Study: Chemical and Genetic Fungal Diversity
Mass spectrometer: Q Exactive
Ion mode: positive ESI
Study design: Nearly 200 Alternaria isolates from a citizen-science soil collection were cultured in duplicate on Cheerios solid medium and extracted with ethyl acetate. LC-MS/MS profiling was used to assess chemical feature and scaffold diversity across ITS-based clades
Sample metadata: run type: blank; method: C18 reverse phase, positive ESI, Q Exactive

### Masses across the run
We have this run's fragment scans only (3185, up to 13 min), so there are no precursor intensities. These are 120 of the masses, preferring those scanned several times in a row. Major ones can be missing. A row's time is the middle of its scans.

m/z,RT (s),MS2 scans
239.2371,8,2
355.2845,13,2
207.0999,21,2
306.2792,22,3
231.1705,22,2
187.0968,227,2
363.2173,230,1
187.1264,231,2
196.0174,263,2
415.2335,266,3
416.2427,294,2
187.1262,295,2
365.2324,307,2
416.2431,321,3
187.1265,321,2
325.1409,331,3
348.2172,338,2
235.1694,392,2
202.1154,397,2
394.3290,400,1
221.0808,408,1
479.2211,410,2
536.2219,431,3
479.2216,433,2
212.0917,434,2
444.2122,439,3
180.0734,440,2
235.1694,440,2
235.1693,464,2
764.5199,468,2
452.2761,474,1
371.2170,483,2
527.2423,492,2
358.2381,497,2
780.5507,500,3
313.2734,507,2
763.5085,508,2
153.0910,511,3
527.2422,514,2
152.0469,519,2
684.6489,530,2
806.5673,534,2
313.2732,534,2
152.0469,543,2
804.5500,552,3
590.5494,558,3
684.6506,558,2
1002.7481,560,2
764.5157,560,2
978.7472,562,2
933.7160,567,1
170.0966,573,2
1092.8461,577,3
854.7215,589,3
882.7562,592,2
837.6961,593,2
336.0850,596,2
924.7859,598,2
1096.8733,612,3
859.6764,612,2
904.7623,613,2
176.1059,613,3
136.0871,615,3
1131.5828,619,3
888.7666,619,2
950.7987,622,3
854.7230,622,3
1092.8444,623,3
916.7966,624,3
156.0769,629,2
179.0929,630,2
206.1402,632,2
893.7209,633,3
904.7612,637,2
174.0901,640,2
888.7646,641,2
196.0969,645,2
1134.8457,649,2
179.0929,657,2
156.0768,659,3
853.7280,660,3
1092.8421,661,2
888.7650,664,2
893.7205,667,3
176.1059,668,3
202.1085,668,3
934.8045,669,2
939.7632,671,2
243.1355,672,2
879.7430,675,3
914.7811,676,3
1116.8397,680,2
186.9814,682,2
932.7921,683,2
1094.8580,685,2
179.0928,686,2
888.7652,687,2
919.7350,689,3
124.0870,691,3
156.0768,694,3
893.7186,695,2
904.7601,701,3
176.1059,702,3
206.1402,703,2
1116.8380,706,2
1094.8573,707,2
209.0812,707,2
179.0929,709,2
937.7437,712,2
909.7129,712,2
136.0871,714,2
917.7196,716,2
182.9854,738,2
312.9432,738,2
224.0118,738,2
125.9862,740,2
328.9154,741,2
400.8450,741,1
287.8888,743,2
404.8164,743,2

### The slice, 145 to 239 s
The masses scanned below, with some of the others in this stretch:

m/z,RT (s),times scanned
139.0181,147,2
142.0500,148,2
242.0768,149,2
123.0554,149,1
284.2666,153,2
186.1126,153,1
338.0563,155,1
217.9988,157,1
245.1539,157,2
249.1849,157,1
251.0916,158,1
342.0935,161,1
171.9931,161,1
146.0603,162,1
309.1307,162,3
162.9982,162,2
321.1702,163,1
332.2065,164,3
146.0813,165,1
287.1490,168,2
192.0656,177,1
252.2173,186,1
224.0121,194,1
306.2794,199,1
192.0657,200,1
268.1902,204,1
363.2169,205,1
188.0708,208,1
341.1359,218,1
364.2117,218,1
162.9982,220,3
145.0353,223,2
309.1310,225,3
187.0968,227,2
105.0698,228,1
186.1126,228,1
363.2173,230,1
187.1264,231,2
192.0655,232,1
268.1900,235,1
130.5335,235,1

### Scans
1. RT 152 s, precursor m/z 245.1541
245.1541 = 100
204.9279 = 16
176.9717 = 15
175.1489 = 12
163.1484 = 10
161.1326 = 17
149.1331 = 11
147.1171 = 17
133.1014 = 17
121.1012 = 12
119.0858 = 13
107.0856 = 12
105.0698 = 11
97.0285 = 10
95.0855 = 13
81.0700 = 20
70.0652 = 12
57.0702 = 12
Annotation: Fragments with one fitting formula: 163.1484 C12H19+, 161.1326 C12H17+, 149.1331 C11H17+, 147.1171 C11H15+, 133.1014 C10H13+, 119.0858 C9H11+, 107.0856 C8H11+, 105.0698 C8H9+, 97.0285 C5H5O2+, 95.0855 C7H11+, 81.0700 C6H9+, 70.0652 C4H8N+, 57.0702 C4H9+. Commonly read as 70.0652 (proline immonium), though other structures fit.

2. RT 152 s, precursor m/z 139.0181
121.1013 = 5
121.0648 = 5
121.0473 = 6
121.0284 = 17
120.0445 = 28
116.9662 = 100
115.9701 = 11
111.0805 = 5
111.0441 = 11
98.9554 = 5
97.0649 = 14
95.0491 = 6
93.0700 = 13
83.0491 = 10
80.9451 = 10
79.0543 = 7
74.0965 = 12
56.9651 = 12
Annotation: Not annotated.

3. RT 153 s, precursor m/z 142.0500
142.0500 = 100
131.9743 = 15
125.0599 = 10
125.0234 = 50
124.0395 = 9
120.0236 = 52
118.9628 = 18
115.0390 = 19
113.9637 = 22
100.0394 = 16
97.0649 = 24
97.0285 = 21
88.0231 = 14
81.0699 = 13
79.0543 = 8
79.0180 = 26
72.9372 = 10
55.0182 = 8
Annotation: Tentative composition C6H8NO3+. A better scan would help confirm this.

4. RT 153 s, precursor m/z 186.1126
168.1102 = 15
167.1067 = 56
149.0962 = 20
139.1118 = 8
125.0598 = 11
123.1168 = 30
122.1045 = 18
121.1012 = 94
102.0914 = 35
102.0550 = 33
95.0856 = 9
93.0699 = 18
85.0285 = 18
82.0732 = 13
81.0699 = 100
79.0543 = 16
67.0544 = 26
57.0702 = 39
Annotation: Likely formula C9H15NO3 ([M+H]+, ion C9H16NO3+). A better scan would help confirm this.
Possible structures for C9H15NO3 [M+H]+ (probability): CC(=O)CC(=O)NC(=O)CC(C)C (in silico) (0.06) | 2-methyl-N-(3-oxobutanoyl)butanamide, CCC(C)C(=O)NC(=O)CC(C)=O (0.05) | N-(3-oxobutanoyl)pentanamide, CCCCC(=O)NC(=O)CC(C)=O (0.04) | none of these (0.85)
Peak assignments: 57.0702 C4H9+ | 67.0544 C5H7+ | 79.0543 C6H7+ | 81.0699 C6H9+ | 85.0285 C4H5O2+ | 93.0699 C7H9+ loss of C2H7NO3 | 95.0856 C7H11+ loss of C2H5NO3 | 102.0550 C4H8NO2+ loss of C5H8O | 102.0914 C5H12NO+ loss of C4H4O2 | 125.0598 C7H9O2+ loss of C2H7NO

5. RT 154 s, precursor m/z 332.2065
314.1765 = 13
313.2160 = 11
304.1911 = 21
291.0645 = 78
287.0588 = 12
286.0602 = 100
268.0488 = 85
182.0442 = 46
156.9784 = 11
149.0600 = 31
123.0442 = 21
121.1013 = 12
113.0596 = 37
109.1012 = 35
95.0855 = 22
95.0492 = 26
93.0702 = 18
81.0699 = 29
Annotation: Tentative composition C16H30NO6+. A better scan would help confirm this.

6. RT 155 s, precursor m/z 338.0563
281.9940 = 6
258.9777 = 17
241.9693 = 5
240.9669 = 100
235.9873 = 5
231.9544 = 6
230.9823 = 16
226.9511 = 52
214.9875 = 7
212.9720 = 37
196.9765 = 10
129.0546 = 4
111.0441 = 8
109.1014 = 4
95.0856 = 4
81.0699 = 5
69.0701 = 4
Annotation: Likely inorganic or metal-containing ion.

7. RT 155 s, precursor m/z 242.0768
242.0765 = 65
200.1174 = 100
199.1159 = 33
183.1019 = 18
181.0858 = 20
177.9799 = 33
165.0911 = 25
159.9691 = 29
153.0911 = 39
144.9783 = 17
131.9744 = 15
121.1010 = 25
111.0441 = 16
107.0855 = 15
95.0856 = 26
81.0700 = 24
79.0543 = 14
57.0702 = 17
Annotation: Tentative composition C9H12N3O5+. May be an in-source fragment.

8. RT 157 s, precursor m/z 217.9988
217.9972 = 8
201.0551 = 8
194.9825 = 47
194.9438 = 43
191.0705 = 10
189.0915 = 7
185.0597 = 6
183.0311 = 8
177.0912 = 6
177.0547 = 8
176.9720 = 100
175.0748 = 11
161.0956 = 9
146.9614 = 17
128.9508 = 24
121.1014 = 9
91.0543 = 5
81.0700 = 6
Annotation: Likely iron adduct ion: FeC5H10N2O4+.

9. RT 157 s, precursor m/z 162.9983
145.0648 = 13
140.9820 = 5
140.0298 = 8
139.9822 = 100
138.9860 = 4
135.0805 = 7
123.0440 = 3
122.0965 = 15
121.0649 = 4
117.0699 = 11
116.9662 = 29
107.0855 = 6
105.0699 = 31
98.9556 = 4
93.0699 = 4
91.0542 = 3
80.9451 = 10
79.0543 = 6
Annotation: Likely inorganic or metal-containing ion. A better scan would help confirm this.

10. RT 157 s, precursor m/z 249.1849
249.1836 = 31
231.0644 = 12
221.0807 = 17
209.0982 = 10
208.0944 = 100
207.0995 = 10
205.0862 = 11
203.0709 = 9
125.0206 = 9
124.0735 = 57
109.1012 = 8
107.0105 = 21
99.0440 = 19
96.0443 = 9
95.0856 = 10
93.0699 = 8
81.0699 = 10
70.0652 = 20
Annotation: Fragments with one fitting formula: 109.1012 C8H13+, 99.0440 C5H7O2+, 95.0856 C7H11+, 93.0699 C7H9+, 81.0699 C6H9+, 70.0652 C4H8N+. Commonly read as 70.0652 (proline immonium), though other structures fit.

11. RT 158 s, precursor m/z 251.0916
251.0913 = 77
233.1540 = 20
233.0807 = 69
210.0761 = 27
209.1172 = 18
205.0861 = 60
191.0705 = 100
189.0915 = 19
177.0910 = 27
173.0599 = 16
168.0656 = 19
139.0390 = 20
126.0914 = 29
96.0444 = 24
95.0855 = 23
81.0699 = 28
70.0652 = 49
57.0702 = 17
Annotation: Neutral losses: H2O to 233.0807, CH2O2 to 205.0861, C2H4O2 to 191.0705, C2H2O3 to 177.0910. Fragments with one fitting formula: 139.0390 C7H7O3+, 96.0444 C5H6NO+, 95.0855 C7H11+, 81.0699 C6H9+, 70.0652 C4H8N+, 57.0702 C4H9+. Commonly read as 70.0652 (proline immonium), though other structures fit.

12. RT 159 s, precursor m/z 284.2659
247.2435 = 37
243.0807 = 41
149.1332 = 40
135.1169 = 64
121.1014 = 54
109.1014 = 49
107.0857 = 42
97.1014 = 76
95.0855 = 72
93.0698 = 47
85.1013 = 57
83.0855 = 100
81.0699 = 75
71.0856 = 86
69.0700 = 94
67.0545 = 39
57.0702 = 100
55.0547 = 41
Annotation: Tentative composition C18H35O2+. The selected precursor is its M+1 isotope peak.

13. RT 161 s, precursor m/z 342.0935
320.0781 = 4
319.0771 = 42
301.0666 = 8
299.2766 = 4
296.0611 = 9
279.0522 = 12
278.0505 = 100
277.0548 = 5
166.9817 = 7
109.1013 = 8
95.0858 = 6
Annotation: Fragments with one fitting formula: 109.1013 C8H13+, 95.0858 C7H11+.

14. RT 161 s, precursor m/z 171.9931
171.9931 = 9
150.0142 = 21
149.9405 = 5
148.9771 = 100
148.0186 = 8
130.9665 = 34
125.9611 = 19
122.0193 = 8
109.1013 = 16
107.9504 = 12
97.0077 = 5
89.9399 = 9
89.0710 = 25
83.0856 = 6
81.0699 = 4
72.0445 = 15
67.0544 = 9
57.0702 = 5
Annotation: Likely inorganic or metal-containing ion.

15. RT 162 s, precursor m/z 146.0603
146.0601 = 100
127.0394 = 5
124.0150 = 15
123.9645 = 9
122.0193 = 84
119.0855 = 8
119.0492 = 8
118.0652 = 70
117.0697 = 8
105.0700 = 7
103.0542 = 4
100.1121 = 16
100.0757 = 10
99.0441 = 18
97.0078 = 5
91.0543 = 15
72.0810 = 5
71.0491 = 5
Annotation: Tentative composition C9H8NO+.

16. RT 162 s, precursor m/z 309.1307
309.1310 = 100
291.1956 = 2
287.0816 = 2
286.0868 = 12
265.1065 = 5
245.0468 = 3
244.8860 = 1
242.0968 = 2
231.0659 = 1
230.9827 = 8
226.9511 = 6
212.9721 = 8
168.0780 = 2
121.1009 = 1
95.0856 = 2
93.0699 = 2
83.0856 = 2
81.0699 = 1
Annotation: Tentative composition C14H22NaO6+. This ion alone may not settle the call.

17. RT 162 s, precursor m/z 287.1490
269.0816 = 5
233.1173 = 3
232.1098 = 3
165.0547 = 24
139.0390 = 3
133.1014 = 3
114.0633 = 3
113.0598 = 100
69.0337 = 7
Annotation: [M+H]+ of C14H22O6; best candidate, uncertain: C=C(C)C(=O)OCCOCCOCCOC(=O)C(=C)C. Class: Carboxylic acids and derivatives.
Possible structures for C14H22O6 [M+H]+ (probability): C=C(C)C(=O)OCCOCCOCCOC(=O)C(=C)C (0.69) | none of these (0.31)
Peak assignments: 69.0337 C4H5O+ | 113.0598 C6H9O2+

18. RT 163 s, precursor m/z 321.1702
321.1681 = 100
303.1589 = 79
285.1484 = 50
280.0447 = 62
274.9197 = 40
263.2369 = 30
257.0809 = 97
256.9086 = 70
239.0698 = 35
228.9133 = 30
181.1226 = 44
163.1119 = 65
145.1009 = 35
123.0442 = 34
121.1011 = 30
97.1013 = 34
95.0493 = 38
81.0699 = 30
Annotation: Likely formula C18H24O5 ([M+H]+, ion C18H25O5+).
Peak assignments: 81.0699 C6H9+ | 95.0493 C6H7O+ | 97.1013 C7H13+ | 123.0442 C7H7O2+ | 145.1009 C11H13+ | 163.1119 C11H15O+ | 181.1226 C11H17O2+ | 285.1484 C18H21O3+ loss of 2 H2O | 303.1589 C18H23O4+ loss of H2O | 321.1681 precursor

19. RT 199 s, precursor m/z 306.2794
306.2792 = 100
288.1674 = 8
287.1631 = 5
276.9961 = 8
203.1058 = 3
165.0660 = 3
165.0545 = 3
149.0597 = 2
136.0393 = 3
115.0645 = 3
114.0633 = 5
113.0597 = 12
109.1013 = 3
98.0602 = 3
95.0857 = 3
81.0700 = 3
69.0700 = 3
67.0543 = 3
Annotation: Tentative composition C20H36NO+.

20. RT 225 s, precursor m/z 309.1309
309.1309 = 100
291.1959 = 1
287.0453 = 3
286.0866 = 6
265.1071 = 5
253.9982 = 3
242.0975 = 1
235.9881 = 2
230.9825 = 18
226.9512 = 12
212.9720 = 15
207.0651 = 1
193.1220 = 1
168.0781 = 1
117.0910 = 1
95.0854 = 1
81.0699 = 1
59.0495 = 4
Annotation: Composition C14H22NaO6+; not identified further. This ion alone may not settle the call.

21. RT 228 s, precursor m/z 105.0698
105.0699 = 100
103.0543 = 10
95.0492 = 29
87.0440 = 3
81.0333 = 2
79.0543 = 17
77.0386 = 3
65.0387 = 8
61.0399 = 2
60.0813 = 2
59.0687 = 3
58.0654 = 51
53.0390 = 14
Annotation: Composition C8H9+; not identified further.

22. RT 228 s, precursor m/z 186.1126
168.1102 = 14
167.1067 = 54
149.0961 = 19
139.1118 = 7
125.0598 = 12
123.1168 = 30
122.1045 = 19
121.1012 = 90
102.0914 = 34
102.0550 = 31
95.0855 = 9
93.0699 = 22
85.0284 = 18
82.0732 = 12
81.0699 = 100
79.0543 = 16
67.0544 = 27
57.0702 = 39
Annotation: Likely formula C9H15NO3 ([M+H]+, ion C9H16NO3+). A better scan would help confirm this.
Possible structures for C9H15NO3 [M+H]+ (probability): CC(=O)CC(=O)NC(=O)CC(C)C (in silico) (0.06) | 2-methyl-N-(3-oxobutanoyl)butanamide, CCC(C)C(=O)NC(=O)CC(C)=O (0.05) | N-(3-oxobutanoyl)pentanamide, CCCCC(=O)NC(=O)CC(C)=O (0.04) | none of these (0.85)
Peak assignments: 57.0702 C4H9+ | 67.0544 C5H7+ | 79.0543 C6H7+ | 81.0699 C6H9+ | 85.0284 C4H5O2+ | 93.0699 C7H9+ loss of C2H7NO3 | 95.0855 C7H11+ loss of C2H5NO3 | 102.0550 C4H8NO2+ loss of C5H8O | 102.0914 C5H12NO+ loss of C4H4O2 | 125.0598 C7H9O2+ loss of C2H7NO

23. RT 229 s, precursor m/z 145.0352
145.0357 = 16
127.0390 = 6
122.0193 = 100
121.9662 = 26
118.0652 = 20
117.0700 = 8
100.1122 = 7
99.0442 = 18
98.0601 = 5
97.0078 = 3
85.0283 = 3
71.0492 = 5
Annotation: Fragments with one fitting formula: 99.0442 C5H7O2+.

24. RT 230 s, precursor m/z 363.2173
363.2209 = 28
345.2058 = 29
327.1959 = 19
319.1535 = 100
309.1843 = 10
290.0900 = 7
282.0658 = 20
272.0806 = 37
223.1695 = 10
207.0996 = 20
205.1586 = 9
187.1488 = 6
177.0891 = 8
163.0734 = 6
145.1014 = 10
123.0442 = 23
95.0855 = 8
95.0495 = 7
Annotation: Likely formula C21H30O5 ([M+H]+, ion C21H31O5+).
Peak assignments: 95.0495 C6H7O+ | 95.0855 C7H11+ | 123.0442 C7H7O2+ | 145.1014 C11H13+ | 187.1488 C14H19+ | 205.1586 C14H21O+ | 223.1695 C14H23O2+ | 309.1843 C21H25O2+ loss of 3 H2O | 319.1535 C18H23O5+ loss of C3H8 | 327.1959 C21H27O3+ loss of 2 H2O | 345.2058 C21H29O4+ loss of H2O | 363.2209 precursor

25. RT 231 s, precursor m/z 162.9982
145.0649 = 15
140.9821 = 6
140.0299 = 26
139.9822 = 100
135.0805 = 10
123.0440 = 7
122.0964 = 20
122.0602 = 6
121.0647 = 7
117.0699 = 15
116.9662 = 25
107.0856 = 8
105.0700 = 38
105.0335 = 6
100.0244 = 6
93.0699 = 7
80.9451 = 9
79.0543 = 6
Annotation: Likely inorganic or metal-containing ion. A better scan would help confirm this.

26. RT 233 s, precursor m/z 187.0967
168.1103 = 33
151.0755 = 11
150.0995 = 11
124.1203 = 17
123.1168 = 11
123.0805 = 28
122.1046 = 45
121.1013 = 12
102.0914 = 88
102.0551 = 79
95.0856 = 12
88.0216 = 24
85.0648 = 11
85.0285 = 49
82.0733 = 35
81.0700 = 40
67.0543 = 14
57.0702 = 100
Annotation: Tentative composition C9H15O4+.

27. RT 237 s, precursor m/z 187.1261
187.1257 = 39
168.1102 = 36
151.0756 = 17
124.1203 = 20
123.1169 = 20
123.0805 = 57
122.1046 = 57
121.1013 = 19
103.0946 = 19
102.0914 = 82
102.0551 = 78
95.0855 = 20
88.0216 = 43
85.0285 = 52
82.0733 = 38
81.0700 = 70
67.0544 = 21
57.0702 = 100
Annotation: Tentative composition C9H19N2S+. The call may need more than this one scan. Much of the strong signal is not assigned to this ion.

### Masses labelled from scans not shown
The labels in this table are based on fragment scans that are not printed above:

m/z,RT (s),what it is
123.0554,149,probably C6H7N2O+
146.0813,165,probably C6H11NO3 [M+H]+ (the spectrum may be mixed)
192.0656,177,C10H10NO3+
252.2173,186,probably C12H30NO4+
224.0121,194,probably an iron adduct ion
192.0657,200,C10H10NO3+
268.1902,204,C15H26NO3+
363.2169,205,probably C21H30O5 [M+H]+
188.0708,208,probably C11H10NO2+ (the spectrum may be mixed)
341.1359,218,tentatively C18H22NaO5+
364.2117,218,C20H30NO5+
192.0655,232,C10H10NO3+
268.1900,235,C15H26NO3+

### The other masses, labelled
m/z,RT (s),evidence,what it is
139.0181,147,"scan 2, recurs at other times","unassigned (perhaps background, or a peak's tail)"
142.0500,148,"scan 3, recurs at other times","tentatively C6H8NO3+ (perhaps background, or a peak's tail)"
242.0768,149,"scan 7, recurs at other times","tentatively C9H12N3O5+ (perhaps background, or a peak's tail)"
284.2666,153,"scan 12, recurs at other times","perhaps an isotope peak of C18H35O2+ (perhaps background, or a peak's tail)"
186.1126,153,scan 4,probably C9H15NO3 [M+H]+
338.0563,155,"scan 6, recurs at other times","probably an inorganic or metal-containing ion (perhaps background, or a peak's tail)"
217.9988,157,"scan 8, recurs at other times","probably an iron adduct ion (perhaps background, or a peak's tail)"
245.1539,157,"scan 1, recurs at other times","unassigned (perhaps background, or a peak's tail)"
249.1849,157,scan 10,unassigned
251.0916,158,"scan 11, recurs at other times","unassigned (perhaps background, or a peak's tail)"
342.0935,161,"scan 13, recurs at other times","unassigned (perhaps background, or a peak's tail)"
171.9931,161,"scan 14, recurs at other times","probably an inorganic or metal-containing ion (perhaps background, or a peak's tail)"
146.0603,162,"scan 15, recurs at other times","tentatively C9H8NO+ (perhaps background, or a peak's tail)"
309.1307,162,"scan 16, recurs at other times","tentatively C14H22NaO6+ (perhaps background, or a peak's tail)"
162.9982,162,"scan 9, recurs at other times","probably an inorganic or metal-containing ion (perhaps background, or a peak's tail)"
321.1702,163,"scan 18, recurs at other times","probably C18H24O5 [M+H]+ (perhaps background, or a peak's tail)"
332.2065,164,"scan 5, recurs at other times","tentatively C16H30NO6+ (perhaps background, or a peak's tail)"
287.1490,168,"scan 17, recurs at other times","tentatively C=C(C)C(=O)OCCOCCOCCOC(=O)C(=C)C, C14H22O6 [M+H]+, usually a lab contaminant (perhaps background, or a peak's tail)"
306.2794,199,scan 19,tentatively C20H36NO+
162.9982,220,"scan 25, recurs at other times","probably an inorganic or metal-containing ion (perhaps background, or a peak's tail)"
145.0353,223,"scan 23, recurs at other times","unassigned (perhaps background, or a peak's tail)"
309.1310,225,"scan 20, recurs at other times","probably C14H22NaO6+ (perhaps background, or a peak's tail)"
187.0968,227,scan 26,tentatively C9H15O4+
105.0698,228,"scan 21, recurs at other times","probably C8H9+ (perhaps background, or a peak's tail)"
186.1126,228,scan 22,probably C9H15NO3 [M+H]+
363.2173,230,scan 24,probably C21H30O5 [M+H]+
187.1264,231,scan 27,tentatively C9H19N2S+ (the spectrum may be mixed)
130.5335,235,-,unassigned